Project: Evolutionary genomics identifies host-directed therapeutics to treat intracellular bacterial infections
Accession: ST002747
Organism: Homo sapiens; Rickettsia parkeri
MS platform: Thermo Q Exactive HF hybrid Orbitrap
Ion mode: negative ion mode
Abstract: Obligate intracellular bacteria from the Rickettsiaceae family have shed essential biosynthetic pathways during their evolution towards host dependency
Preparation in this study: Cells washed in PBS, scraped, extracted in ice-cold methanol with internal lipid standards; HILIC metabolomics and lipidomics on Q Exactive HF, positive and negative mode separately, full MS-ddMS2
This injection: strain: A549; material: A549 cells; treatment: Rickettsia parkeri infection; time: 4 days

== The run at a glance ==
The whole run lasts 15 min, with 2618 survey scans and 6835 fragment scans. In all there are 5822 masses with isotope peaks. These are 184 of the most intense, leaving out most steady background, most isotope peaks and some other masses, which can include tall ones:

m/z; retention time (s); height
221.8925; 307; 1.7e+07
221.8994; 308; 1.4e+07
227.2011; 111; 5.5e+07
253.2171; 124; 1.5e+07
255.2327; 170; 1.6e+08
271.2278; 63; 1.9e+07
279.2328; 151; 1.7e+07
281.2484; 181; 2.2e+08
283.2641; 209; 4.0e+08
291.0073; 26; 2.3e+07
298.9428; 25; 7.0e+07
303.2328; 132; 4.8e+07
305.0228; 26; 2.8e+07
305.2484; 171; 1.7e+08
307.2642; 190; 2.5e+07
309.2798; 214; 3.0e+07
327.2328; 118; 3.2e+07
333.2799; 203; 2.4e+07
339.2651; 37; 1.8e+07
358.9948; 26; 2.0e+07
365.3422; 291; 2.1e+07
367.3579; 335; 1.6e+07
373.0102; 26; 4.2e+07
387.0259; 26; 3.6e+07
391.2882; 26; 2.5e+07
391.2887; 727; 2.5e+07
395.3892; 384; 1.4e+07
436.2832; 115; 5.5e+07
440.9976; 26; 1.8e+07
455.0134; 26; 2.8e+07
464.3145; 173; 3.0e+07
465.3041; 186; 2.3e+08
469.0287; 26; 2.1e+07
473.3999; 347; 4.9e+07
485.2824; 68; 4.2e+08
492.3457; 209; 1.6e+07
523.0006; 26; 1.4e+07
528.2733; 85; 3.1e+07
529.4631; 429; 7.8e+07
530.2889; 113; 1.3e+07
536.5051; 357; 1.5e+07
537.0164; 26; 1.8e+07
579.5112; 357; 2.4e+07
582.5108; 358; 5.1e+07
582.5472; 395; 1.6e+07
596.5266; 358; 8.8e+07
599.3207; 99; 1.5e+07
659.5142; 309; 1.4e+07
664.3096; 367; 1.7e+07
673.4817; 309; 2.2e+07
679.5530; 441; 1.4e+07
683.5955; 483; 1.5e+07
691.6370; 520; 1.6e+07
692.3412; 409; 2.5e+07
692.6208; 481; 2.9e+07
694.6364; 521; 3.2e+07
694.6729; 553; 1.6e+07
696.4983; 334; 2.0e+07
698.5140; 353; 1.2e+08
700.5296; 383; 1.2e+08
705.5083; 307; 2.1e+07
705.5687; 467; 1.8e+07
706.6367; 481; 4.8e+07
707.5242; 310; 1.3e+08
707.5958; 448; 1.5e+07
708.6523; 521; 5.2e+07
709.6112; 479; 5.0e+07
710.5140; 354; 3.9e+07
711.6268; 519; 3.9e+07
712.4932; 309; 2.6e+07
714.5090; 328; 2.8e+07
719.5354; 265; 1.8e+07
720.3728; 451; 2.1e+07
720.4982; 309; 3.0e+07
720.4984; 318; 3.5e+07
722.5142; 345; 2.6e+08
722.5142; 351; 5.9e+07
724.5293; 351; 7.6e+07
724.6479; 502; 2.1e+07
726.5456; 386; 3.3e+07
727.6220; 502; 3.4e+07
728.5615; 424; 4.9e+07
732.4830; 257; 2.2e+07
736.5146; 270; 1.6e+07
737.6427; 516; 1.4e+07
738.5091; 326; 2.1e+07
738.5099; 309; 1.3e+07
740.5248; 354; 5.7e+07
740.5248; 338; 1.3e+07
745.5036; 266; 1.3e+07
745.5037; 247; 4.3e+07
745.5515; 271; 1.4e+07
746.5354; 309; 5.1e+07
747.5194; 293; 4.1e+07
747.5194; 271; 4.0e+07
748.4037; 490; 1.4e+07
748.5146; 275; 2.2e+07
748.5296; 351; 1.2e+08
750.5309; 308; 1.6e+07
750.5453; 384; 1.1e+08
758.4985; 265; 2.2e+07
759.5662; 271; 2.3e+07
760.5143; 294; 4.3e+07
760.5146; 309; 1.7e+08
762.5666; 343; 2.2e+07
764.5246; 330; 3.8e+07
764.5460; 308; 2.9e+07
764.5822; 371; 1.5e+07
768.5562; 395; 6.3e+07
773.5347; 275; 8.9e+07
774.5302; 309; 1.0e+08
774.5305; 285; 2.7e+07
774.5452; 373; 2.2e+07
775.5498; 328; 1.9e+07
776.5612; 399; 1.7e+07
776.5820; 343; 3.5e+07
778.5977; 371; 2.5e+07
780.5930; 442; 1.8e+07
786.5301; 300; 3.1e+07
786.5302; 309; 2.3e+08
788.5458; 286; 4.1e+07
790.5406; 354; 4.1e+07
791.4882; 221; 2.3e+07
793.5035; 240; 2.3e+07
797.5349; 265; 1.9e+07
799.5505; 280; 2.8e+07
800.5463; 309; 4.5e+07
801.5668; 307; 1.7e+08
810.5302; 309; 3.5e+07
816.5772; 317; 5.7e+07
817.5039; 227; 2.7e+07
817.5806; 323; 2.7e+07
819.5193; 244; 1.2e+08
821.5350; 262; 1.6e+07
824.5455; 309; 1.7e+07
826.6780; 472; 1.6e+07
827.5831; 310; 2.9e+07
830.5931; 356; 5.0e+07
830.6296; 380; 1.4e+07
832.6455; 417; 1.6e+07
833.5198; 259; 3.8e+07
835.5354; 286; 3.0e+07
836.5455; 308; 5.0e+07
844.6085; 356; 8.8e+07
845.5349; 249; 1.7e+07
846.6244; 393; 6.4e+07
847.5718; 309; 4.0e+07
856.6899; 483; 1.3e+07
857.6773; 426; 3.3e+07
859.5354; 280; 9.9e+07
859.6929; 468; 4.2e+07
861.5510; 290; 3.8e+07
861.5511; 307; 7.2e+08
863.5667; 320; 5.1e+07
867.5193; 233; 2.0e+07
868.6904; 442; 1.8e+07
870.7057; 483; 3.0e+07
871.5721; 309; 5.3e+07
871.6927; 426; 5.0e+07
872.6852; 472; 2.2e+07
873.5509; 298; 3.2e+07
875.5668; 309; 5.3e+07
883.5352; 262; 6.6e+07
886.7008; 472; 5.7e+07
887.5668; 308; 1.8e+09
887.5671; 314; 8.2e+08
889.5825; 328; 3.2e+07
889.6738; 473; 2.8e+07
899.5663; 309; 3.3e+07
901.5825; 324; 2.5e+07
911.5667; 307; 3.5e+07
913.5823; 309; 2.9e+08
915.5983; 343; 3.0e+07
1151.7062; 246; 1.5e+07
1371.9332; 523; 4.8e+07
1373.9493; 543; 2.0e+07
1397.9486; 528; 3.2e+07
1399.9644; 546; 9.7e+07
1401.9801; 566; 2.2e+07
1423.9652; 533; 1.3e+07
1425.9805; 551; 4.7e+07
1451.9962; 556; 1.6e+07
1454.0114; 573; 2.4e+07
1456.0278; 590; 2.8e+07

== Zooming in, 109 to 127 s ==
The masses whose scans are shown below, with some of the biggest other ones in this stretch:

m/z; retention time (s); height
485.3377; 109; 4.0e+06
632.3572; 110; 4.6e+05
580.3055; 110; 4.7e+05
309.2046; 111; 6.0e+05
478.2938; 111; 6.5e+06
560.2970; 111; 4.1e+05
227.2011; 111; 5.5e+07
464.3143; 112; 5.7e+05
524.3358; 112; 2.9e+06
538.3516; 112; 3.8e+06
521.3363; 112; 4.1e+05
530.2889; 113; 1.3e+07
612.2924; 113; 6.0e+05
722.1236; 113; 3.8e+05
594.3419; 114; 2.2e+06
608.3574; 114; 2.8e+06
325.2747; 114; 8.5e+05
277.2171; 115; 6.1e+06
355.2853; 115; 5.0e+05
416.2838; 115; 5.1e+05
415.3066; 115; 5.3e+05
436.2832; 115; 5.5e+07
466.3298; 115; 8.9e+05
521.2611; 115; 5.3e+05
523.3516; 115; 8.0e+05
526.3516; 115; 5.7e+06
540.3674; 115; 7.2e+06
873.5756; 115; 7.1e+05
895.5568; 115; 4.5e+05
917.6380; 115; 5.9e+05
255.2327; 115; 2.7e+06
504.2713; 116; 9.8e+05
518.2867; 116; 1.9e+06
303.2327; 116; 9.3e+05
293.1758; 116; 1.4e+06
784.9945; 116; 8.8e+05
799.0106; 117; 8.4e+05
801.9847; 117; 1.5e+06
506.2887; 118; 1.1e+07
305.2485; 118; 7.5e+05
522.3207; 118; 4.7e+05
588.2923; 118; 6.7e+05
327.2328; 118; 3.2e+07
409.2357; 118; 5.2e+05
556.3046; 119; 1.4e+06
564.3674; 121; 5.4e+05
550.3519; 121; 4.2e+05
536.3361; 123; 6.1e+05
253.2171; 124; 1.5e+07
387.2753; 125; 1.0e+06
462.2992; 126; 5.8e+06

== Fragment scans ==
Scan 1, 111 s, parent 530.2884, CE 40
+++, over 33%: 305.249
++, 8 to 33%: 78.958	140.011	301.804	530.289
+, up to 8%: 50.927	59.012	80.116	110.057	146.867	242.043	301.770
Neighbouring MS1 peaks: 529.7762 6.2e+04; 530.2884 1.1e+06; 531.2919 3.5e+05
Tentative formulas, best first: C28H40N3O7- 0.30.

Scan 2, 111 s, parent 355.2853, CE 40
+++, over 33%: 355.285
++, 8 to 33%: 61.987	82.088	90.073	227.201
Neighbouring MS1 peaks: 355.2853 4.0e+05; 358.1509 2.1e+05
Ion formula probably C21H39O4-. This scan alone may not settle the call.

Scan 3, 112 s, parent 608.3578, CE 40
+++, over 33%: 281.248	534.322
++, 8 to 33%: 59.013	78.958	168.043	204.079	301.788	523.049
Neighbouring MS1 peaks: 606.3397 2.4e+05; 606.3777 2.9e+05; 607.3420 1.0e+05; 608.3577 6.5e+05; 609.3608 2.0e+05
Composition C29H55NO10P-; not identified further.
Annotated peaks: 281.248 C18H33O2-; 204.079 C8H15NO3P-; 168.043 C4H11NO4P-

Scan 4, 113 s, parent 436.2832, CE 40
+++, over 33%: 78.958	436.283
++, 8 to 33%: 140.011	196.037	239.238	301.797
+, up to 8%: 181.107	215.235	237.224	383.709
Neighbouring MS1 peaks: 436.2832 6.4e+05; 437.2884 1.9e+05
Composition C21H43NO6P-; not identified further. This scan alone may not settle the call.

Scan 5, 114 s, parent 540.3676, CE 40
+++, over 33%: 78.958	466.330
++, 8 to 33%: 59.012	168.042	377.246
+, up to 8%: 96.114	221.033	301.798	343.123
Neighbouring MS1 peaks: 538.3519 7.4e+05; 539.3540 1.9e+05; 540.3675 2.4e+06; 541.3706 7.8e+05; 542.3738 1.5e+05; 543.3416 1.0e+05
A weak lead: PC O-16:0, C24H52NO6P, [M+CH3COO]-.
Annotated peaks: 466.330 C23H49NO6P- loss of C3H6O2; 377.246 C19H38O5P-; 168.042 C4H11NO4P-

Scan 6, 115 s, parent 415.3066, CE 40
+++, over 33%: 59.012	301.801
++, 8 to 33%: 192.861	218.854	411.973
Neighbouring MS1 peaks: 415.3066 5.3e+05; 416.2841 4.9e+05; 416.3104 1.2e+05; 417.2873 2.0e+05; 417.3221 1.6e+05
Ion formula probably C23H43O6-. This scan alone may not settle the call. Some main peaks are unassigned, so the spectrum may be mixed.

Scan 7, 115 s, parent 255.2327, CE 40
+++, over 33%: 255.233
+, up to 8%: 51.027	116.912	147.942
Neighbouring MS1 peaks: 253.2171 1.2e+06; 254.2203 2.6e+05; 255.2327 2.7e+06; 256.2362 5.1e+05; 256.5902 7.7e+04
Ion formula probably C16H31O2-. This scan alone may not settle the call.

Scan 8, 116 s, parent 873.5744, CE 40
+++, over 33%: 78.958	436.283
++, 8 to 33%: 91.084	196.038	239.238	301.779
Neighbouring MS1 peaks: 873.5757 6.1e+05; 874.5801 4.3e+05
Elutes with scan 4, and the two masses fit one molecule, C21H44NO6P, as [M-H]- there and [2M-H]- here. That would make the ion C42H87N2O12P2-.
Annotated peaks: 436.283 C21H43NO6P-; 239.238 C16H31O-; 196.038 C5H11NO5P-

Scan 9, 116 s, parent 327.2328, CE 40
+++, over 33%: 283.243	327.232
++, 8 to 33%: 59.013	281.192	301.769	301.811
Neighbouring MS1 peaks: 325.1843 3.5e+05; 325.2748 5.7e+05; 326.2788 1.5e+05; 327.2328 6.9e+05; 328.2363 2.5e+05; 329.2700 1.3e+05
Composition C22H31O2-; not identified further. This scan alone may not settle the call.

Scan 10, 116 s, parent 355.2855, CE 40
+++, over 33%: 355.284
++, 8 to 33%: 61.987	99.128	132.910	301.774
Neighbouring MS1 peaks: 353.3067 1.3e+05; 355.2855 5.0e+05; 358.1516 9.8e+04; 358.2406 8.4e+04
Ion formula probably C21H39O4-. This scan alone may not settle the call.

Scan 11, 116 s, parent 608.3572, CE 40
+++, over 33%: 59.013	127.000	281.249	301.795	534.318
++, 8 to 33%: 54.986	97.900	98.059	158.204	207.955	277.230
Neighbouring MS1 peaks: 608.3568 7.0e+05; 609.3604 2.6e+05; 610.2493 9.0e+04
Composition C29H55NO10P-; not identified further. This scan alone may not settle the call.

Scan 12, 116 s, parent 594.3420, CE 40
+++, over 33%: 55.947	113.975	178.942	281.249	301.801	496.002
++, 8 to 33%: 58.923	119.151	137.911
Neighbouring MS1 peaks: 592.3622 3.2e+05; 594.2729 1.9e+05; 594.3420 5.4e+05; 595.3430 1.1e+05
A weak lead: PE 22:1, C27H52NO8P, [M+HCOO]-. Some main peaks are unassigned, so the spectrum may be mixed.

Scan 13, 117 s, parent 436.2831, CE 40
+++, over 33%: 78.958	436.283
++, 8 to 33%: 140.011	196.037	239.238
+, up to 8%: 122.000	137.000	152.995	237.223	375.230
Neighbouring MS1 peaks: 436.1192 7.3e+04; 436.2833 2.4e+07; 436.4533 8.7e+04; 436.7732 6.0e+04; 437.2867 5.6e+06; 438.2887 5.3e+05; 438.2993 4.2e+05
Composition C21H43NO6P-; not identified further.

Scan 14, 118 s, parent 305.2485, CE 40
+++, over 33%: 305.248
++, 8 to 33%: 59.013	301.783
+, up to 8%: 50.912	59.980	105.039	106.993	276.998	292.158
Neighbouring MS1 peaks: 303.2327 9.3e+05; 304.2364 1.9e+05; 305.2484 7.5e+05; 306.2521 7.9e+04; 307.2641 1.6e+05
Ion formula probably C20H33O2-. This scan alone may not settle the call.

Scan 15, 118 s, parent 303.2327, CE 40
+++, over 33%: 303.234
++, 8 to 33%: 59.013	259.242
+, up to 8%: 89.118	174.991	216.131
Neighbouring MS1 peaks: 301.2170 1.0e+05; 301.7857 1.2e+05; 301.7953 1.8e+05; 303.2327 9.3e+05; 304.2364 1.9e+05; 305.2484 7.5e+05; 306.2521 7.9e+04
Composition C20H31O2-; not identified further. This scan alone may not settle the call.

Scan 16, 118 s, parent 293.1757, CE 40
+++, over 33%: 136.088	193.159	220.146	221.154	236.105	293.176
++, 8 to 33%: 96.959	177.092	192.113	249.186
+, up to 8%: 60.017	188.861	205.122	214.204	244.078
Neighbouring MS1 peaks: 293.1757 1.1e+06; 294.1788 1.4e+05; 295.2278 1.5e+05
Tentative formulas, best first: C17H25O4- 0.48. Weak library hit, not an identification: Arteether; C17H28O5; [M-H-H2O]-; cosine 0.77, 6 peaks.

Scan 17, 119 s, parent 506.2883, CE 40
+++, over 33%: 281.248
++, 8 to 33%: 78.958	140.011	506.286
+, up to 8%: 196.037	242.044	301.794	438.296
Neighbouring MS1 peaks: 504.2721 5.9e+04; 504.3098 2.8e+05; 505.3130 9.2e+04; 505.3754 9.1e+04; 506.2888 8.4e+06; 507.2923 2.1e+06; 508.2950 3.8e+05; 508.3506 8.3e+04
C24H45NO8P-; most likely C24H46NO8P as [M-H]-. No structure assigned.
Annotated peaks: 506.286 C24H45NO8P- precursor; 281.248 C18H33O2-; 140.011 C2H7NO4P-
Chance of each structure for C24H46NO8P [M-H]-: CCCCCCCCC=CCCCCCCCC(=O)OCC(COP(=O)(O)OCCN)OC=O (in silico) 0.06; CCCCCCCCC=CCCCCCCCC(=O)OC(COC=O)COP(=O)(O)OCCN (in silico) 0.04; none of these 0.90

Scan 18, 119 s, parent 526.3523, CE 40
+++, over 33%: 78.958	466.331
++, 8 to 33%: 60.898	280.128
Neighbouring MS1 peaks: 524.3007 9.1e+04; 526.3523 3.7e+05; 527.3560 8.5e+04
Elutes with scan 5, and the two masses fit one molecule, C24H52NO6P, as [M+CH3COO]- there and [M+HCOO]- here. A weak lead: LPC O-16:0, C24H52NO6P, [M+HCOO]-. This scan alone may not settle the call.
Annotated peaks: 466.331 C23H49NO6P- loss of C2H4O2

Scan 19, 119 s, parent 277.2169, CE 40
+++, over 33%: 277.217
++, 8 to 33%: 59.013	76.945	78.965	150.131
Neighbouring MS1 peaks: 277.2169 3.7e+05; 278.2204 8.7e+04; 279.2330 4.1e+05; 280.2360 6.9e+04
Composition C18H29O2-; not identified further. This scan alone may not settle the call.

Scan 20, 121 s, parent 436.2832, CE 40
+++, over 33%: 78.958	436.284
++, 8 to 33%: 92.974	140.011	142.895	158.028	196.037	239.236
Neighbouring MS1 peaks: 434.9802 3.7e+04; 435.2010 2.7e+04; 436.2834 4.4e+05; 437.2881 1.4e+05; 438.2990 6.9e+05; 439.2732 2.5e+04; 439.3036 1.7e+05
Composition C21H43NO6P-; not identified further. This scan alone may not settle the call.

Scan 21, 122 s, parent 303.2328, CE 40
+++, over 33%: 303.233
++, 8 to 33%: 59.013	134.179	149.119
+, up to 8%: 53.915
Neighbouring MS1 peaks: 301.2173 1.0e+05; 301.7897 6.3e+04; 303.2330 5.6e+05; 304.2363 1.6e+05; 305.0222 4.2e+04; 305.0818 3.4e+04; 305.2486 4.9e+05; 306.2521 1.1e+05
Composition C20H31O2-; not identified further. This scan alone may not settle the call.

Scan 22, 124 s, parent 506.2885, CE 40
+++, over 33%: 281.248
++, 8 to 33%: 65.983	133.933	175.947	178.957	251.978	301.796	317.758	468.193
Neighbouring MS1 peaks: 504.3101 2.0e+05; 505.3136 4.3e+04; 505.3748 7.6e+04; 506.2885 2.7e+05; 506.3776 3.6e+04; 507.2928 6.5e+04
Composition C24H45NO8P-; not identified further. This scan alone may not settle the call. Some main peaks are unassigned, so the spectrum may be mixed.

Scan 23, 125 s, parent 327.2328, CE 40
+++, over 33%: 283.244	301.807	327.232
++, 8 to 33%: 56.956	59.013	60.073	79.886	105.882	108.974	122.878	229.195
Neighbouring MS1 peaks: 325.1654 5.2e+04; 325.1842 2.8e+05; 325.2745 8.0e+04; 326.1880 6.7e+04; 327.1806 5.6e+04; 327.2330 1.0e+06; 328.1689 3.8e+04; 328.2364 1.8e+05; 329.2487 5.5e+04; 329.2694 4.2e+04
Composition C22H31O2-; not identified further. This scan alone may not settle the call.

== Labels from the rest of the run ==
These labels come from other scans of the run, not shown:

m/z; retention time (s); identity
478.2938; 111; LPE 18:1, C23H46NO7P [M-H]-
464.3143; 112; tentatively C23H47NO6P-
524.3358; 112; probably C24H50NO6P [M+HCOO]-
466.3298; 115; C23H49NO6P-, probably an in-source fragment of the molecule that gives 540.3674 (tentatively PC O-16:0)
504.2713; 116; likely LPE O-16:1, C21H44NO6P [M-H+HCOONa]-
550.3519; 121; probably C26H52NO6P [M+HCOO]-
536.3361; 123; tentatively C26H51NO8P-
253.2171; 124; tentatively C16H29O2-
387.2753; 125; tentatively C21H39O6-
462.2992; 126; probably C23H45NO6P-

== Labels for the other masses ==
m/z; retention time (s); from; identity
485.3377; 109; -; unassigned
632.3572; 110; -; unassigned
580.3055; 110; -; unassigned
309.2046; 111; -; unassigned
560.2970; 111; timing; probably [M-H+CH3COONa]- of the molecule that gives 478.2938 (LPE 18:1)
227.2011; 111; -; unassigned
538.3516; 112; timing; probably [M+CH3COO]- of the molecule that gives 524.3358 (C24H50NO6P)
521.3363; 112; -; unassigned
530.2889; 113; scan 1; unassigned
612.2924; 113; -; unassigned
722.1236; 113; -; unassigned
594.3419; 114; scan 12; tentatively PE 22:1, C27H52NO8P [M+HCOO]- (the spectrum may be mixed)
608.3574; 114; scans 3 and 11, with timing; probably [M+CH3COO]- of the molecule that gives 594.3419 (tentatively PE 22:1)
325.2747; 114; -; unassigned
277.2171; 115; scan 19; probably C18H29O2-
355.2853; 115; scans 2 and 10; tentatively C21H39O4-
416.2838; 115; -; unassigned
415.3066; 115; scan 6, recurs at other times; tentatively C23H43O6- (the spectrum may be mixed) (perhaps background, or a peak's tail)
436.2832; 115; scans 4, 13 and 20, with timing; probably [M-H]- of the molecule that gives 504.2713 (likely LPE O-16:1)
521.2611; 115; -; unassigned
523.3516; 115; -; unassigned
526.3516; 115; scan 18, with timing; probably [M+HCOO]- of the molecule that gives 540.3674 (tentatively PC O-16:0)
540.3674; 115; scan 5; tentatively PC O-16:0, C24H52NO6P [M+CH3COO]-
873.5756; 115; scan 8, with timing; probably [2M-H]- of the molecule that gives 504.2713 (likely LPE O-16:1)
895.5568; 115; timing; probably [2M+Na-2H]- of the molecule that gives 504.2713 (likely LPE O-16:1)
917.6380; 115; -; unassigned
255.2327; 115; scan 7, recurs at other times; tentatively C16H31O2- (perhaps background, or a peak's tail)
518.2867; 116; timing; probably [M-H+CH3COONa]- of the molecule that gives 504.2713 (likely LPE O-16:1)
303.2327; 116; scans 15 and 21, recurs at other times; probably C20H31O2- (perhaps background, or a peak's tail)
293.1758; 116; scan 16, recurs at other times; unassigned (perhaps background, or a peak's tail)
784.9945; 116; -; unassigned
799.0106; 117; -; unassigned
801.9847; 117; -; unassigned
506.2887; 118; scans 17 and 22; probably C24H46NO8P [M-H]-
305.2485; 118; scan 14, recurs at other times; tentatively C20H33O2- (perhaps background, or a peak's tail)
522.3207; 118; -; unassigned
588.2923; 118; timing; probably [M-H+CH3COONa]- of the molecule that gives 506.2887 (C24H46NO8P)
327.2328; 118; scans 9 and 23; probably C22H31O2-
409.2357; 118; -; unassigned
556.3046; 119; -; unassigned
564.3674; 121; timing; probably [M+CH3COO]- of the molecule that gives 550.3519 (C26H52NO6P)

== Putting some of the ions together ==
- At 111 s, 2 masses probably come from one molecule, LPE 18:1 (C23H46NO7P): 478.2938 [M-H]- and 560.2970 [M-H+CH3COONa]-.
- At 112 s, 2 masses probably come from one molecule, C24H50NO6P: 524.3358 [M+HCOO]- and 538.3516 [M+CH3COO]-.
- At 114 s, 2 masses probably come from one molecule, tentatively PE 22:1 (C27H52NO8P): 594.3419 [M+HCOO]- and 608.3574 [M+CH3COO]-.
- At 115 s, 3 masses probably come from one molecule, tentatively PC O-16:0 (C24H52NO6P): 540.3674 [M+CH3COO]-, 526.3516 [M+HCOO]- and 466.3298 fragment.
- At 116 s, 5 masses probably come from one molecule, likely LPE O-16:1 (C21H44NO6P): 504.2713 [M-H+HCOONa]-, 436.2832 [M-H]-, 518.2867 [M-H+CH3COONa]-, 873.5756 [2M-H]- and 895.5568 [2M+Na-2H]-.
- At 118 s, 2 masses probably come from one molecule, C24H46NO8P: 506.2887 [M-H]- and 588.2923 [M-H+CH3COONa]-.
- At 121 s, 2 masses probably come from one molecule, C26H52NO6P: 550.3519 [M+HCOO]- and 564.3674 [M+CH3COO]-.